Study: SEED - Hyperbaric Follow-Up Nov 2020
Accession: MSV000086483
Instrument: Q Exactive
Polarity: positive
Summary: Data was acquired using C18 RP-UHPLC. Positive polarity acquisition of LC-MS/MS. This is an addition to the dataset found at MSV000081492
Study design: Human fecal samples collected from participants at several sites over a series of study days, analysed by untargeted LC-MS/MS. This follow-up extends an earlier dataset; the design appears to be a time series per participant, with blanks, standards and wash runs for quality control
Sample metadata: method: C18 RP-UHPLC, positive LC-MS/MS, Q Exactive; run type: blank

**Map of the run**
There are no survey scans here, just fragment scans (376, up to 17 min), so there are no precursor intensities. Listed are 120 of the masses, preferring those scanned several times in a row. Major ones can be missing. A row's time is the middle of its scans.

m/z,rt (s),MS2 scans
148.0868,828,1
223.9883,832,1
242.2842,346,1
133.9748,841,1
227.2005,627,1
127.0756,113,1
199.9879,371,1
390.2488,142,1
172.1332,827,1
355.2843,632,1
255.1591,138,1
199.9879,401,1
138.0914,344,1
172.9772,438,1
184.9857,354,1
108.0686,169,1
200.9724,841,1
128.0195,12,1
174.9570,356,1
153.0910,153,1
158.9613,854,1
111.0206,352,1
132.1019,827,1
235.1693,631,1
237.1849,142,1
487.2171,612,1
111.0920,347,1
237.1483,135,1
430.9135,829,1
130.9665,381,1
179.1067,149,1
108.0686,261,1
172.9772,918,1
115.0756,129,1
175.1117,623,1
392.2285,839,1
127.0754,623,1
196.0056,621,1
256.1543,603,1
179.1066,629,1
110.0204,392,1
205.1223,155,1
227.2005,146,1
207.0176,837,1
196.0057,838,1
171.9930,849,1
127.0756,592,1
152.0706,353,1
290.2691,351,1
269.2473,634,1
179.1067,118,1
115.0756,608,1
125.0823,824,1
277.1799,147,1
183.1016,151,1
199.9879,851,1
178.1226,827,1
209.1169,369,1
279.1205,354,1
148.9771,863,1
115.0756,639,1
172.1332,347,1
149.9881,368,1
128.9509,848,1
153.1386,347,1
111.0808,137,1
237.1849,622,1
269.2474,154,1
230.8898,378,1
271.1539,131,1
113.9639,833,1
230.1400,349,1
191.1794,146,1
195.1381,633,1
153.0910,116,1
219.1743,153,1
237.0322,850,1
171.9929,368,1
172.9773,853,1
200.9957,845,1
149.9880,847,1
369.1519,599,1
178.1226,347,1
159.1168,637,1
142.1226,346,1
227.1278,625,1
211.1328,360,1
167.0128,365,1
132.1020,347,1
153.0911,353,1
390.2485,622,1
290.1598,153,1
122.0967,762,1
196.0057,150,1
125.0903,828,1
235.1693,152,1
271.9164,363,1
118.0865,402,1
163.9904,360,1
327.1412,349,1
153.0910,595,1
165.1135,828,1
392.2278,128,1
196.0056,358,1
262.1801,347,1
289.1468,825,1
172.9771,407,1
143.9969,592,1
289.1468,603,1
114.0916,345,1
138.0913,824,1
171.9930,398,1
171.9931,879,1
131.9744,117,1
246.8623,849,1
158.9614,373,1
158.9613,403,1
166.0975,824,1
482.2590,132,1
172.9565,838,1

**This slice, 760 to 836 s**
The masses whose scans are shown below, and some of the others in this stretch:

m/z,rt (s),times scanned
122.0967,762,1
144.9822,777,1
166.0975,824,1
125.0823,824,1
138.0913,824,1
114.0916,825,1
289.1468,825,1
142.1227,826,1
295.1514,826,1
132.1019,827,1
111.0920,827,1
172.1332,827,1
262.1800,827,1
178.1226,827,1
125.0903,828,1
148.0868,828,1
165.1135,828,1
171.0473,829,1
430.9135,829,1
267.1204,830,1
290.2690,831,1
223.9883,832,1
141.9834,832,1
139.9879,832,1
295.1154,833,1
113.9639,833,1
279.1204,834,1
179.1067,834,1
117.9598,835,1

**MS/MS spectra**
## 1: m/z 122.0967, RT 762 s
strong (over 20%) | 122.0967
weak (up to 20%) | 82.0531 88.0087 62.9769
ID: Tentative composition C8H12N+. A better scan would help confirm this.

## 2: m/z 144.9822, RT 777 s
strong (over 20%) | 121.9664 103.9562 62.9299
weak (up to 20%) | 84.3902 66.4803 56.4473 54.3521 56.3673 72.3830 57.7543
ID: Likely inorganic or metal-containing ion.

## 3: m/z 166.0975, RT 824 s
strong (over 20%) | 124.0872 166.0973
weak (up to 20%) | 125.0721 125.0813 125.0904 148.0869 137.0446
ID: Likely formula C8H11N3O ([M+H]+, ion C8H12N3O+). Likely class: Organonitrogen compounds.
Assigned peaks:
m/z 166.0973 C8H12N3O+ precursor
m/z 125.0721 C6H9N2O+
m/z 124.0872 C6H10N3+
Structure candidates for C8H11N3O [M+H]+, most likely first:
N-(4,6-dimethylpyrimidin-2-yl)acetamide, CC(=O)Nc1nc(C)cc(C)n1 (5%)
N-(2,5-dimethylpyrimidin-4-yl)acetamide, CC(=O)Nc1nc(C)ncc1C (in silico) (5%)
none of these (90%)

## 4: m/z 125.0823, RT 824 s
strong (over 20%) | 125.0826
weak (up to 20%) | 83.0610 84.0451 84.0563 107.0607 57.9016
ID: The ion is C5H9N4+.
Assigned peaks:
m/z 125.0826 C5H9N4+ precursor
m/z 84.0563 C3H6N3+
m/z 83.0610 C4H7N2+

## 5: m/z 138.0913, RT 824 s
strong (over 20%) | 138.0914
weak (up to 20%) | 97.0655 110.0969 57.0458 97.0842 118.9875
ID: The ion is C8H12NO+.

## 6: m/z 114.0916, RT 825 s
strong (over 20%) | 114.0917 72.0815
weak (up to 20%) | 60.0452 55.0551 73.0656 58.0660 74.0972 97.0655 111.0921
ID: The ion is C6H12NO+.
Assigned peaks:
m/z 114.0917 C6H12NO+ precursor
m/z 97.0655 C6H9O+
m/z 73.0656 C4H9O+
m/z 72.0815 C4H10N+
m/z 60.0452 C2H6NO+
m/z 58.0660 C3H8N+
m/z 55.0551 C4H7+
Structure candidates for C6H11NO [M+H]+, most likely first:
2,4,4-Trimethyl-2-oxazoline, CC1=NC(C)(C)CO1 (14%)
none of these (86%)

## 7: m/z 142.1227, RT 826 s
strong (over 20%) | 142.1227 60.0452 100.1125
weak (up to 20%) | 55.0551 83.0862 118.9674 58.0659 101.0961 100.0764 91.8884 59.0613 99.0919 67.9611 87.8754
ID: The ion is C8H16NO+.
Assigned peaks:
m/z 142.1227 C8H16NO+ precursor
m/z 101.0961 C6H13O+
m/z 100.1125 C6H14N+
m/z 100.0764 C5H10NO+
m/z 83.0862 C6H11+
m/z 60.0452 C2H6NO+
m/z 58.0659 C3H8N+
m/z 55.0551 C4H7+

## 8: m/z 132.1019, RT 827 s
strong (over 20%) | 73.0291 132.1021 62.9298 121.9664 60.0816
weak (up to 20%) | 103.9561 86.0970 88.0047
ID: Likely formula C6H14NO2 ([M]+, ion C6H14NO2+). Likely class: Organonitrogen compounds.
Assigned peaks:
m/z 132.1021 C6H14NO2+ precursor
m/z 86.0970 C5H12N+
m/z 73.0291 C3H5O2+
m/z 60.0816 C3H10N+
Structure candidates, most likely first:
2-formyloxyethyl(trimethyl)azanium, C[N+](C)(C)CCOC=O as [M]+ (26%)
Beta-alanine betaine, C[N+](C)(C)CCC(=O)[O-] as [M+H]+ (11%)
none of these (63%)

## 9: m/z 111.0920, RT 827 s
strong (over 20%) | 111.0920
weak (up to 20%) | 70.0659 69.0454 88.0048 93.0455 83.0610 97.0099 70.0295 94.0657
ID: The ion is C6H11N2+.
Assigned peaks:
m/z 111.0920 C6H11N2+ precursor
m/z 94.0657 C6H8N+
m/z 83.0610 C4H7N2+
m/z 70.0659 C4H8N+
m/z 69.0454 C3H5N2+

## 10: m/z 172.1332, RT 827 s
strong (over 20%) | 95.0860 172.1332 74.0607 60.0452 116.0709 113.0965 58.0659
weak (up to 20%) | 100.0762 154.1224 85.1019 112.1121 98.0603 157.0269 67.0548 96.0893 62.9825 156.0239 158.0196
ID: The ion is C9H18NO2+.
Assigned peaks:
m/z 172.1332 C9H18NO2+ precursor
m/z 154.1224 C9H16NO+
m/z 116.0709 C5H10NO2+
m/z 113.0965 C7H13O+
m/z 112.1121 C7H14N+
m/z 100.0762 C5H10NO+
m/z 98.0603 C5H8NO+
m/z 95.0860 C7H11+
m/z 85.1019 C6H13+
m/z 74.0607 C3H8NO+
m/z 67.0548 C5H7+
m/z 60.0452 C2H6NO+
m/z 58.0659 C3H8N+

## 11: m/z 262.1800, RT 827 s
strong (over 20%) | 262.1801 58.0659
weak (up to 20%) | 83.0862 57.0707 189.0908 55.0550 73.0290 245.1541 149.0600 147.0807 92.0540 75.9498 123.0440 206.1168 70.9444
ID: The ion is C16H24NO2+.
Assigned peaks:
m/z 262.1801 C16H24NO2+ precursor
m/z 245.1541 C16H21O2+
m/z 189.0908 C12H13O2+
m/z 149.0600 C9H9O2+
m/z 147.0807 C10H11O+
m/z 123.0440 C7H7O2+
m/z 83.0862 C6H11+
m/z 73.0290 C3H5O2+
m/z 58.0659 C3H8N+
m/z 57.0707 C4H9+
m/z 55.0550 C4H7+

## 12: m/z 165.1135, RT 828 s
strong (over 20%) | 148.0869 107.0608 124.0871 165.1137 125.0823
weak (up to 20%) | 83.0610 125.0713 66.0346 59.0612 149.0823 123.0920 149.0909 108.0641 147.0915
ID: The ion is C8H13N4+.
Assigned peaks:
m/z 165.1137 C8H13N4+ precursor
m/z 148.0869 C8H10N3+
m/z 125.0823 C5H9N4+
m/z 124.0871 C6H10N3+
m/z 107.0608 C6H7N2+
m/z 83.0610 C4H7N2+
m/z 66.0346 C4H4N+
m/z 59.0612 C2H7N2+

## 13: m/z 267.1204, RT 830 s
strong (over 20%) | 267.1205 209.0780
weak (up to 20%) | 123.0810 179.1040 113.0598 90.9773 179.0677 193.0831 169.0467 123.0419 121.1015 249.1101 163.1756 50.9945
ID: The ion is C12H20NaO5+.
Assigned peaks:
m/z 267.1205 C12H20NaO5+ precursor
m/z 249.1101 C12H18NaO4+
m/z 209.0780 C9H14NaO4+
m/z 193.0831 C9H14NaO3+
m/z 179.1040 C9H16NaO2+
m/z 179.0677 C8H12NaO3+
m/z 169.0467 C6H10NaO4+
m/z 123.0810 C8H11O+
m/z 123.0419 C5H8NaO2+
m/z 121.1015 C9H13+
m/z 113.0598 C6H9O2+

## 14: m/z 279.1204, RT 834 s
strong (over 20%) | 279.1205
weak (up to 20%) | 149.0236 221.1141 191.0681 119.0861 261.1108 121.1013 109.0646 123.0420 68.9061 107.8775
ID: The ion is C13H20NaO5+. Another ion of the same compound would help confirm this.
Assigned peaks:
m/z 279.1205 C13H20NaO5+ precursor
m/z 261.1108 C13H18NaO4+
m/z 191.0681 C9H12NaO3+
m/z 149.0236 C8H5O3+
m/z 123.0420 C5H8NaO2+
m/z 121.1013 C9H13+
m/z 119.0861 C9H11+
m/z 109.0646 C7H9O+

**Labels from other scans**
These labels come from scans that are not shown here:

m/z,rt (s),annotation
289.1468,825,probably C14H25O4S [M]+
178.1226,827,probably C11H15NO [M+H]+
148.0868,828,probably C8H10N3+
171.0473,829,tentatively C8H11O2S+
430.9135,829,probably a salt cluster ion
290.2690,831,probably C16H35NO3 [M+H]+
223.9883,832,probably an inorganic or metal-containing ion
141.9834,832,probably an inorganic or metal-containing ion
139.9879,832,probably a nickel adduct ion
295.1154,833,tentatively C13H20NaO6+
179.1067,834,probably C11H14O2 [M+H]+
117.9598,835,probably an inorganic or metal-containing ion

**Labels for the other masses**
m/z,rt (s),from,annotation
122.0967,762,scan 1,tentatively C8H12N+
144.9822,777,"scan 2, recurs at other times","probably an inorganic or metal-containing ion (perhaps background, or a peak's tail)"
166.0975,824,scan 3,probably C8H11N3O [M+H]+
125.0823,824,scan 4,C5H9N4+
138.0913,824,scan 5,probably C8H12NO+
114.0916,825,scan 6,C6H12NO+
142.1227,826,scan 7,C8H16NO+
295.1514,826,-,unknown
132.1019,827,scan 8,probably C6H14NO2 [M]+
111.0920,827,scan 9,C6H11N2+
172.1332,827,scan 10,C9H18NO2+
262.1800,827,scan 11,C16H24NO2+
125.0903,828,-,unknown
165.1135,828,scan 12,C8H13N4+
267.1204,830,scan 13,C12H20NaO5+
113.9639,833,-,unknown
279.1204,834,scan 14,probably C13H20NaO5+